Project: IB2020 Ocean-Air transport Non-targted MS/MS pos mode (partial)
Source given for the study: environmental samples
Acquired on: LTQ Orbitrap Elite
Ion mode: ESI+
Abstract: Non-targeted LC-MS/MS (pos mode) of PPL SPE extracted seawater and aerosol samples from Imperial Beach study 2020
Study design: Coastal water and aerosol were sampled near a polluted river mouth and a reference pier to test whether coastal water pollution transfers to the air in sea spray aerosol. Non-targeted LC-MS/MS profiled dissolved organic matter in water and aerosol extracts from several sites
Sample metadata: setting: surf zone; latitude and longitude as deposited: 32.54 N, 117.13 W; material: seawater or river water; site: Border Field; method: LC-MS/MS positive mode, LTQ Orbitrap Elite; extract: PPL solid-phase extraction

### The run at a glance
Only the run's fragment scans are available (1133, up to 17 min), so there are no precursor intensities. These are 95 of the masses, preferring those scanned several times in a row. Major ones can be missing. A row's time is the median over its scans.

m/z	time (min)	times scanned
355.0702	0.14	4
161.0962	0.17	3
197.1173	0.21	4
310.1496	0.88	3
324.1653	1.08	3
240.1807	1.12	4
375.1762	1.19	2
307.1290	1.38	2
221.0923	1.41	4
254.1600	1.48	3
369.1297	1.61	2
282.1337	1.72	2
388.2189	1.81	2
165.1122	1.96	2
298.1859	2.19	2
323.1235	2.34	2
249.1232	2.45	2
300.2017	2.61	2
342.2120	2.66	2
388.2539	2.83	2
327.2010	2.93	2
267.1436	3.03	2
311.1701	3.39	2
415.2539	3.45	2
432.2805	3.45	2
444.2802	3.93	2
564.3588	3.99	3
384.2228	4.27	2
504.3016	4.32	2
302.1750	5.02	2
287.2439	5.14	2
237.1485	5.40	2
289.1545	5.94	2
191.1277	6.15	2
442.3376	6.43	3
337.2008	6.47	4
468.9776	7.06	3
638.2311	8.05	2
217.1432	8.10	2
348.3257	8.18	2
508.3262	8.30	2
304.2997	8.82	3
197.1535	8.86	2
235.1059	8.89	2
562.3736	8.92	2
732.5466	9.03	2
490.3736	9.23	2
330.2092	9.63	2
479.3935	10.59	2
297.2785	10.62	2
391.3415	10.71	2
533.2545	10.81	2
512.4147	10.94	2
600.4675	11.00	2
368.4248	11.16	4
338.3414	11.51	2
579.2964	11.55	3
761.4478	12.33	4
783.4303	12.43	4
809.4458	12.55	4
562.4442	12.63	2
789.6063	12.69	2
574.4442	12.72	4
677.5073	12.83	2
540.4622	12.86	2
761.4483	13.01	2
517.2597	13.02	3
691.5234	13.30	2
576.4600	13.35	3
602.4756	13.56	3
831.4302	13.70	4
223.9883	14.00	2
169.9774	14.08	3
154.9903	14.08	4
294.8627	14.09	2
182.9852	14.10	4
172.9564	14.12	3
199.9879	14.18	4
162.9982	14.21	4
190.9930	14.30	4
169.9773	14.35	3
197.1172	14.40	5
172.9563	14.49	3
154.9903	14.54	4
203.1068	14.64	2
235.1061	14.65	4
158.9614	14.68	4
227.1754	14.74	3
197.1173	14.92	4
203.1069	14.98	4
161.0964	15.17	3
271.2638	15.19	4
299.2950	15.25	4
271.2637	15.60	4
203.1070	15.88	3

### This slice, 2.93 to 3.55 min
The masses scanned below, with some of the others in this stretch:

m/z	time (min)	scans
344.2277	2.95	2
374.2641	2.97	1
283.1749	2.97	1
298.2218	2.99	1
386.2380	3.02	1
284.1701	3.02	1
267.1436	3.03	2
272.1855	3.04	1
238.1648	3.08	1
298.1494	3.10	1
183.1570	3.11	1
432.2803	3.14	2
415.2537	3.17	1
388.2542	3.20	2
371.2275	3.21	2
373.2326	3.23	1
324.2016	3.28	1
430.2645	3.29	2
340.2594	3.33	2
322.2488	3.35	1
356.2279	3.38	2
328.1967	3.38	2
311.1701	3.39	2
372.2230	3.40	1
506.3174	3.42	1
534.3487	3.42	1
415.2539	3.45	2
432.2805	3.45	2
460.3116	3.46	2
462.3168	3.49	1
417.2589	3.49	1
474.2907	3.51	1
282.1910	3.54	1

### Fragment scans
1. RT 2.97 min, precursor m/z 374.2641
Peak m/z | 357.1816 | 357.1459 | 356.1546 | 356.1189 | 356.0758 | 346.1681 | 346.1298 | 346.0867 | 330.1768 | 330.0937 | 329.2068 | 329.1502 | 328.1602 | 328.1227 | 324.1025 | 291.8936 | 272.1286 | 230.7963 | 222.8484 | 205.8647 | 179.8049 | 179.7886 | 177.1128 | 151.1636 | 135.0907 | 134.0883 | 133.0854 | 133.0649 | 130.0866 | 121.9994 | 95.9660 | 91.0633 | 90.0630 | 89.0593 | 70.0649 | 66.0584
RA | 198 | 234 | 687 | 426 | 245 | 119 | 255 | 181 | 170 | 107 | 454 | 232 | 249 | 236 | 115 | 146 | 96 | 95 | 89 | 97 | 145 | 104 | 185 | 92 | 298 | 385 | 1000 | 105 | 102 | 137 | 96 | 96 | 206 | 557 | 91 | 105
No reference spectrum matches. Formula: undetermined. By mass alone: 133.0854 C6H13O3+, 89.0593 C4H9O2+, 70.0649 C4H8N+.

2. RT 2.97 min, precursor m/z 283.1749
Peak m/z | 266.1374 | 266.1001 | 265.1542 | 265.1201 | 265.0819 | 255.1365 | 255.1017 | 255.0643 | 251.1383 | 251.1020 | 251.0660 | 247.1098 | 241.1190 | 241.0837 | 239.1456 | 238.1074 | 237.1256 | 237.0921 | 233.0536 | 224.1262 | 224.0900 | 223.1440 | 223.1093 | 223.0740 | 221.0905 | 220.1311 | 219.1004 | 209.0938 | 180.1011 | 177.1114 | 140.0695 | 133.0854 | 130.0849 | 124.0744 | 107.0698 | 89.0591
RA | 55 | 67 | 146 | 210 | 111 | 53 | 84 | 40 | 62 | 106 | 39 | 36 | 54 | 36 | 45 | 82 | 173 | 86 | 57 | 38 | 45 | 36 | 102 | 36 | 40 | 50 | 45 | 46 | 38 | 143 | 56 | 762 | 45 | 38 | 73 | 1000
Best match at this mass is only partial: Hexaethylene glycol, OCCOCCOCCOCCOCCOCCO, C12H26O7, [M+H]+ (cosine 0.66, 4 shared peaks). Tentative formulas, best first: C12H27O7+, score 0.20. By mass alone: 133.0854 C6H13O3+, 107.0698 C4H11O3+, 89.0591 C4H9O2+.

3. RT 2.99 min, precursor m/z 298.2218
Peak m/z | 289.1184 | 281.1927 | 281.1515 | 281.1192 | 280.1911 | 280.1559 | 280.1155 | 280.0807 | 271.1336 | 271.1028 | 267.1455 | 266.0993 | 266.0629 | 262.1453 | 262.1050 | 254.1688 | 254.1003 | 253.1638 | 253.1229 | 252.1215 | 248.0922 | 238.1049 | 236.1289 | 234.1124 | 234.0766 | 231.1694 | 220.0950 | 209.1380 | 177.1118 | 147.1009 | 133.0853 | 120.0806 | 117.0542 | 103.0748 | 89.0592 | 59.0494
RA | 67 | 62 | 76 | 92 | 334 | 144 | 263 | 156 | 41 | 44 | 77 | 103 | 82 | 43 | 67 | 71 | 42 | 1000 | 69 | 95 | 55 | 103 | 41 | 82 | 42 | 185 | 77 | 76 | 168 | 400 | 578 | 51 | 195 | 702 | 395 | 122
Likely formula C13H28O6 ([M+NH4]+, ion C13H32NO6+). A better scan would help confirm this. Estimated probability 0.72.
Peak formulas, by exact mass:
59.0494 C3H7O+
89.0592 C4H9O2+
103.0748 C5H11O2+
117.0542 C5H9O3+
133.0853 C6H13O3+
147.1009 C7H15O3+
209.1380 C9H21O5+ (C4H11NO lost)
253.1638 C11H25O6+ (C2H7N lost)

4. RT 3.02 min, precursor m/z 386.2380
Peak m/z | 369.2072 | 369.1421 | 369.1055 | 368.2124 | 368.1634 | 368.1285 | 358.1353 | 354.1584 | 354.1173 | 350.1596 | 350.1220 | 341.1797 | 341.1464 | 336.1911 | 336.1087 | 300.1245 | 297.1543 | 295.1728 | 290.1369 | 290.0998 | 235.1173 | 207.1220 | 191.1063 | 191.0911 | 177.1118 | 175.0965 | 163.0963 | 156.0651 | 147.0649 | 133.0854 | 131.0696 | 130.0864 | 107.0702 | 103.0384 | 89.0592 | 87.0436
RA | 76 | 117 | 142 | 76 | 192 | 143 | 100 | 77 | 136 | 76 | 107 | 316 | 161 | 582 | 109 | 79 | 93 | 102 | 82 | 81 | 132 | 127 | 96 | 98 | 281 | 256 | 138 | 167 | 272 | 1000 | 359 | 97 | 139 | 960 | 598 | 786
Likely formula C16H32O9 ([M+NH4]+, ion C16H36NO9+). Estimated probability 0.90.
Peak formulas, by exact mass:
87.0436 C4H7O2+
89.0592 C4H9O2+
103.0384 C4H7O3+
107.0702 C4H11O3+
131.0696 C6H11O3+
133.0854 C6H13O3+
147.0649 C6H11O4+
156.0651 C7H10NO3+
163.0963 C7H15O4+
175.0965 C8H15O4+
177.1118 C8H17O4+
191.0911 C8H15O5+
191.1063 C12H15O2+
207.1220 C9H19O5+
341.1797 C14H29O9+ (C2H7N lost)

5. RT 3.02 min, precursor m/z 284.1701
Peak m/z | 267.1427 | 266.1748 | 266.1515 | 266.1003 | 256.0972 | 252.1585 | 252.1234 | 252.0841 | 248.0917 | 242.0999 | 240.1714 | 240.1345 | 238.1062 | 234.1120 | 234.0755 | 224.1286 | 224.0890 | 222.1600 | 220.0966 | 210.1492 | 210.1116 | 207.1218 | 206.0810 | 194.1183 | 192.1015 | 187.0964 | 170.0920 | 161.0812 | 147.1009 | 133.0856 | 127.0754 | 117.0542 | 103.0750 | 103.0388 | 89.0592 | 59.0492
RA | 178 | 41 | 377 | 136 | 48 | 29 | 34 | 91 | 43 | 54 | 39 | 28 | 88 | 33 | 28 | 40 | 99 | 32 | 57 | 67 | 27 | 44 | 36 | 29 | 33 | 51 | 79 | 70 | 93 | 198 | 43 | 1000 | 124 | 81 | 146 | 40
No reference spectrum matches. Formula: undetermined. Losses from the precursor: NH3 to 267.1427. By mass alone: 170.0920 C7H12N3O2+, 147.1009 C7H15O3+, 133.0856 C6H13O3+, 103.0750 C5H11O2+, 89.0592 C4H9O2+.

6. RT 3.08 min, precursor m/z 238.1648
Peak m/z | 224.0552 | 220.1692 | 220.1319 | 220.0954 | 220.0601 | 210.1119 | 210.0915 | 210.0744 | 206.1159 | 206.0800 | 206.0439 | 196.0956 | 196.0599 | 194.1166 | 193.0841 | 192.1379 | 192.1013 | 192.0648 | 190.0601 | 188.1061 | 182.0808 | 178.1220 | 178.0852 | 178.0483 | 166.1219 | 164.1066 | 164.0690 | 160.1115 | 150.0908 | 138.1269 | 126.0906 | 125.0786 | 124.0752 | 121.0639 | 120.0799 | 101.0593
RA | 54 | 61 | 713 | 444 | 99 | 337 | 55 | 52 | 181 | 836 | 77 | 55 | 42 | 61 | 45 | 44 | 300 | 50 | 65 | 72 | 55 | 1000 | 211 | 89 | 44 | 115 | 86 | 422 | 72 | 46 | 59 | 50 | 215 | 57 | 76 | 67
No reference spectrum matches. Formula: undetermined.

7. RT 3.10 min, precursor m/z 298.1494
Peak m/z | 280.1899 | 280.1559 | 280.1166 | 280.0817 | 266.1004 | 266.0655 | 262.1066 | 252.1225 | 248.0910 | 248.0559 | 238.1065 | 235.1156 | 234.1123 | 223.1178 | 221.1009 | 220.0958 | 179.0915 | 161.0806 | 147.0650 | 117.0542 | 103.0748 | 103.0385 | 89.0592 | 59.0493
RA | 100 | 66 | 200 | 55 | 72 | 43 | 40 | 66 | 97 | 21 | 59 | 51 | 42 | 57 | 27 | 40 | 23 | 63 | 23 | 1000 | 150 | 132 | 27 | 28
Ion formula probably C11H24NO8+. This ion alone may not settle the call. Estimated probability 0.65.
Peak formulas, by exact mass:
103.0385 C4H7O3+
103.0748 C5H11O2+
117.0542 C5H9O3+
161.0806 C7H13O4+

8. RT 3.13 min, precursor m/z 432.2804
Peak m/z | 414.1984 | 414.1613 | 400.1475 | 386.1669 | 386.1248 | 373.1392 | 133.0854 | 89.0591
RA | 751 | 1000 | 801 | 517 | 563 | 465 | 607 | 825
Composition C18H42NO10+; not identified further.

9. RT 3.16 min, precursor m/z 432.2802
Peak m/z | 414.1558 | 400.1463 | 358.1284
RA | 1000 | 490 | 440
Composition C18H42NO10+; not identified further. A better scan would help confirm this.

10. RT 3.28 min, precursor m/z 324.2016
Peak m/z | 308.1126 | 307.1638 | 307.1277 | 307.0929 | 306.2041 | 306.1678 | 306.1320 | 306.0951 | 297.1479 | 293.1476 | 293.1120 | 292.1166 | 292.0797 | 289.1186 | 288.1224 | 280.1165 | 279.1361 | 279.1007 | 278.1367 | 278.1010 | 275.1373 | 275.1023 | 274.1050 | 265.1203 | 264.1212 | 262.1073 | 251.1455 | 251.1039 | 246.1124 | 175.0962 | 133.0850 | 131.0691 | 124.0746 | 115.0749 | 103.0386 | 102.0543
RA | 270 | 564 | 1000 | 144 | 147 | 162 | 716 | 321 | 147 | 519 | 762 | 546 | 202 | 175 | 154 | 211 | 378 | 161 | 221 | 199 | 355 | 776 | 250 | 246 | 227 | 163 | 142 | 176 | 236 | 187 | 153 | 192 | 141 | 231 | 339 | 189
Ion formula probably C14H30NO7+. This ion alone may not settle the call.

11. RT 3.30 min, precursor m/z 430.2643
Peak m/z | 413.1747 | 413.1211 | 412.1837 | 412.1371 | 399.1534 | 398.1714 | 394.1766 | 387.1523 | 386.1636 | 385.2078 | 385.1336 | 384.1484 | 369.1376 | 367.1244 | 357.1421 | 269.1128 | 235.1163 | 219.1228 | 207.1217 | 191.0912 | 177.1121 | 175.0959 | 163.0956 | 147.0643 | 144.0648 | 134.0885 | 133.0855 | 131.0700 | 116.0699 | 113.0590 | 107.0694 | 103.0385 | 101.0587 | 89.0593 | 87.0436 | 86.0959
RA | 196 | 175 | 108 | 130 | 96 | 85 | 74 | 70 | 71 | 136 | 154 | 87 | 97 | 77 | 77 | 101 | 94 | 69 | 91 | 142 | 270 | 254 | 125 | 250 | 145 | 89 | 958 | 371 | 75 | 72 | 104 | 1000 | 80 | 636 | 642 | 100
Likely formula C18H36O10 ([M+NH4]+, ion C18H40NO10+). Estimated probability 0.89.
Candidates for C18H36O10 [M+NH4]+, with the chance of each:
CCOC(=O)COCCOCCOCCOCCOCCOCCOCCO: 35%
COC(=O)CCOCCOCCOCCOCCOCCOCCOCCO: 13%
other: 52%
Peak formulas, by exact mass:
87.0436 C4H7O2+
89.0593 C4H9O2+
101.0587 C5H9O2+
103.0385 C4H7O3+
107.0694 C4H11O3+
113.0590 C6H9O2+
131.0700 C6H11O3+
133.0855 C6H13O3+
147.0643 C6H11O4+
163.0956 C7H15O4+
175.0959 C8H15O4+
177.1121 C8H17O4+
191.0912 C8H15O5+
207.1217 C9H19O5+
219.1228 C10H19O5+
235.1163 C10H19O6+

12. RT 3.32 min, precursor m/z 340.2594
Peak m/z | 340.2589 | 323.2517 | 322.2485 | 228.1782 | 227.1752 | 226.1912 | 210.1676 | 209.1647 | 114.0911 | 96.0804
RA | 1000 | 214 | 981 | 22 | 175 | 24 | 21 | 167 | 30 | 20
[M+H]+ of C18H33N3O3, probably O=C1CCCCCNC(=O)CCCCCNC(=O)CCCCCN1. Estimated probability 0.75.
Candidates for C18H33N3O3 [M+H]+, with the chance of each:
O=C1CCCCCNC(=O)CCCCCNC(=O)CCCCCN1: 75%
other: 25%
Peak formulas, by exact mass:
209.1647 C12H21N2O+
227.1752 C12H23N2O2+
322.2485 C18H32N3O2+ (H2O lost)
340.2589 precursor

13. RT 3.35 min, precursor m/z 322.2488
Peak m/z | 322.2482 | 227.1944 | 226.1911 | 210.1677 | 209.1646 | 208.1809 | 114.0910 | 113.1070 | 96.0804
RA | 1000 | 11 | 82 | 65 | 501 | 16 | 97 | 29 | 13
Appears at about the same time as scan 12, and the two masses fit one molecule, C18H33N3O3, as [M+H]+ there and [M+H-H2O]+ here. The ion is then C18H32N3O2+.
Peak formulas, by exact mass:
113.1070 C6H13N2+
114.0910 C6H12NO+
209.1646 C12H21N2O+
226.1911 C12H24N3O+ (C6H8O lost)
322.2482 precursor

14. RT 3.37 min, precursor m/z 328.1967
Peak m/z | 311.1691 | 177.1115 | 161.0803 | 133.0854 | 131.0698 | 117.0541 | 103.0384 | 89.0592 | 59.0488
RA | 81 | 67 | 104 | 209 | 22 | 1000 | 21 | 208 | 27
[M+NH4]+ of C13H26O8, probably COC(=O)COCCOCCOCCOCCOCCO. Estimated probability 0.73. Class: Carboxylic acids and derivatives.
Candidates for C13H26O8 [M+NH4]+, with the chance of each:
COC(=O)COCCOCCOCCOCCOCCO: 73%
other: 27%
Peak formulas, by exact mass:
89.0592 C4H9O2+ (piece *CCOCCO)
117.0541 C5H9O3+
133.0854 C6H13O3+ (piece *CCOCCOCCO)
161.0803 C7H13O4+
177.1115 C8H17O4+ (piece *CCOCCOCCOCCO)
311.1691 C13H27O8+ (NH3 lost)

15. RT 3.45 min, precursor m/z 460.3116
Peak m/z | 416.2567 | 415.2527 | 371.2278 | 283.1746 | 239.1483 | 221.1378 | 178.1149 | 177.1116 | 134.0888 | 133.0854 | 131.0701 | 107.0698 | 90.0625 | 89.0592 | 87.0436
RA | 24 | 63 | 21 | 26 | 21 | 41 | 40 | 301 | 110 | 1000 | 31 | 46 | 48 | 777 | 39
Tentatively PEG-10EO, CCOCCOCCOCCOCCOCCOCCOCCOCCOCCO (C20H42O10, [M+NH4]+). Estimated probability 0.55.
Candidates for C20H42O10 [M+NH4]+, with the chance of each:
PEG-10EO, CCOCCOCCOCCOCCOCCOCCOCCOCCOCCO: 55%
other: 45%
Peak formulas, by exact mass:
89.0592 C4H9O2+
107.0698 C4H11O3+
133.0854 C6H13O3+
177.1116 C8H17O4+
221.1378 C10H21O5+
415.2527 C18H39O10+ (C2H7N lost)

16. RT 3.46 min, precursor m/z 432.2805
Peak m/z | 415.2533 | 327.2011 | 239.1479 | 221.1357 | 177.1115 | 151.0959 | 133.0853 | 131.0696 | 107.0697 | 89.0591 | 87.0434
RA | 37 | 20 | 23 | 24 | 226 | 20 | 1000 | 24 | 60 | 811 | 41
[M+NH4]+ of C18H38O10, probably Nonaethylene glycol, OCCOCCOCCOCCOCCOCCOCCOCCOCCO. Estimated probability 0.88.
Candidates for C18H38O10 [M+NH4]+, with the chance of each:
Nonaethylene glycol, OCCOCCOCCOCCOCCOCCOCCOCCOCCO: 88%
other: 12%
Peak formulas, by exact mass:
87.0434 C4H7O2+
89.0591 C4H9O2+ (piece *CCOCCO)
107.0697 C4H11O3+ (piece *OCCOCCO)
133.0853 C6H13O3+ (piece *CCOCCOCCO)
177.1115 C8H17O4+ (piece *CCOCCOCCOCCO)

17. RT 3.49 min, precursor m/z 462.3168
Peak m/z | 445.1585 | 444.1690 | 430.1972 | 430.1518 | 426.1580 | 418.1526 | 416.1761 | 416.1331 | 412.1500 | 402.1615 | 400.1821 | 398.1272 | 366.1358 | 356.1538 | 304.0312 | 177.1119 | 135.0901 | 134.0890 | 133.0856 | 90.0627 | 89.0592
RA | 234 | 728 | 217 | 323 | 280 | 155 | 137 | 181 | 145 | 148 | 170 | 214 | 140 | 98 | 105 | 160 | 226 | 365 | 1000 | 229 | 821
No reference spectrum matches. Formula: undetermined. By mass alone: 133.0856 C6H13O3+, 89.0592 C4H9O2+.

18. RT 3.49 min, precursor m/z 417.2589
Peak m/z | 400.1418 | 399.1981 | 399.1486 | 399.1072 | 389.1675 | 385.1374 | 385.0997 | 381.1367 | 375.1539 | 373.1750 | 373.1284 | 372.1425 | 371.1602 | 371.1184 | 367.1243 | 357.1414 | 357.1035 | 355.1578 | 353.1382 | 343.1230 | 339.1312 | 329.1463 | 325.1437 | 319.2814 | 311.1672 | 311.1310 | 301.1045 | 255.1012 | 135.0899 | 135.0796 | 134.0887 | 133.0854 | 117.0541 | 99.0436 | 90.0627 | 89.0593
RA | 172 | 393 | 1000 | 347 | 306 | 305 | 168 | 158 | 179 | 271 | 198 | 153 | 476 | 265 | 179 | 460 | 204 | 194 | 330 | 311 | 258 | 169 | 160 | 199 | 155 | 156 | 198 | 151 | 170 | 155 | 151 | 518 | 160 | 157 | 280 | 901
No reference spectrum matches. Formula: undetermined. Losses from the precursor: H3PO4 to 319.2814. By mass alone: 135.0796 C9H11O+, 133.0854 C6H13O3+, 117.0541 C5H9O3+, 99.0436 C5H7O2+, 89.0593 C4H9O2+.

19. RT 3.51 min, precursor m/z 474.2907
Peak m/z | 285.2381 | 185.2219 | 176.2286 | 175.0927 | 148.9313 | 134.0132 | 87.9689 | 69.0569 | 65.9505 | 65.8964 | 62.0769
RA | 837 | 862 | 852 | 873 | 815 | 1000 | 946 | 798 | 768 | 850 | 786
Composition C20H44NO11+; not identified further. A better scan would help confirm this.

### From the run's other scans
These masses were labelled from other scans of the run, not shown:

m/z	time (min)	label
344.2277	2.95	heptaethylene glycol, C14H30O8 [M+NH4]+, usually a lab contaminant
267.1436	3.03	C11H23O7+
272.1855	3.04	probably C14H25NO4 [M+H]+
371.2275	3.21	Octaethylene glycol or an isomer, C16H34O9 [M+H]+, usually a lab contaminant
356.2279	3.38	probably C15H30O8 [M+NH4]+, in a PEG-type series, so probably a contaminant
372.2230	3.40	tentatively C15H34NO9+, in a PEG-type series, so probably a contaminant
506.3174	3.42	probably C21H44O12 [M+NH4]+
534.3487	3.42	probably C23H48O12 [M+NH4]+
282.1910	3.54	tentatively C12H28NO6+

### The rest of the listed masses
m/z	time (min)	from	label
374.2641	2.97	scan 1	unknown
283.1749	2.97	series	probably an ethoxylated polymer, one of a series 44.026 Da apart in neutral mass
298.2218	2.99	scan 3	probably C13H28O6 [M+NH4]+
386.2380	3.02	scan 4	probably C16H32O9 [M+NH4]+, in a PEG-type series, so probably a contaminant
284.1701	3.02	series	probably an ethoxylated polymer, one of a series 44.026 Da apart in neutral mass
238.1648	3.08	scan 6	unknown
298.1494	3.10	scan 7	tentatively C11H24NO8+
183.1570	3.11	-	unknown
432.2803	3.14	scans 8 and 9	probably C18H42NO10+
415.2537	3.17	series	probably an ethoxylated polymer, one of a series 44.026 Da apart in neutral mass
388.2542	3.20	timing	probably [M+NH4]+ of the molecule that gives 371.2275 (Octaethylene glycol or an isomer), usually a lab contaminant
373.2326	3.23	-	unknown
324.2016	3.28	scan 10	tentatively C14H30NO7+
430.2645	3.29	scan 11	probably C18H36O10 [M+NH4]+, in a PEG-type series, so probably a contaminant
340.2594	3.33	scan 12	likely O=C1CCCCCNC(=O)CCCCCNC(=O)CCCCCN1, C18H33N3O3 [M+H]+, usually a lab contaminant
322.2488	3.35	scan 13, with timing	probably [M+H-H2O]+ of the molecule that gives 340.2594 (likely O=C1CCCCCNC(=O)CCCCCNC(=O)CCCCCN1), usually a lab contaminant
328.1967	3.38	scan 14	likely COC(=O)COCCOCCOCCOCCOCCO, C13H26O8 [M+NH4]+, usually a lab contaminant
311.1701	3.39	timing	probably [M+H]+ of the molecule that gives 328.1967 (likely COC(=O)COCCOCCOCCOCCOCCO), usually a lab contaminant
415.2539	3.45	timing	probably [M+H]+ of the molecule that gives 432.2805 (likely Nonaethylene glycol), usually a lab contaminant
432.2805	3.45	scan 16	likely Nonaethylene glycol, C18H38O10 [M+NH4]+, usually a lab contaminant
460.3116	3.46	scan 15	tentatively PEG-10EO, C20H42O10 [M+NH4]+, usually a lab contaminant
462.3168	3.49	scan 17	unknown
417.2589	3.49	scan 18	unknown
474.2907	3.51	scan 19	probably C20H44NO11+, in a PEG-type series, so probably a contaminant

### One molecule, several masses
- At 3.21 min, 2 masses probably come from one molecule, Octaethylene glycol or an isomer (C16H34O9), usually a lab contaminant: 371.2275 [M+H]+ and 388.2542 [M+NH4]+.
- At 3.33 min, 2 masses probably come from one molecule, likely O=C1CCCCCNC(=O)CCCCCNC(=O)CCCCCN1 (C18H33N3O3), usually a lab contaminant: 340.2594 [M+H]+ and 322.2488 [M+H-H2O]+.
- At 3.38 min, 2 masses probably come from one molecule, likely COC(=O)COCCOCCOCCOCCOCCO (C13H26O8), usually a lab contaminant: 328.1967 [M+NH4]+ and 311.1701 [M+H]+.
- At 3.45 min, 2 masses probably come from one molecule, likely Nonaethylene glycol (C18H38O10), usually a lab contaminant: 432.2805 [M+NH4]+ and 415.2539 [M+H]+.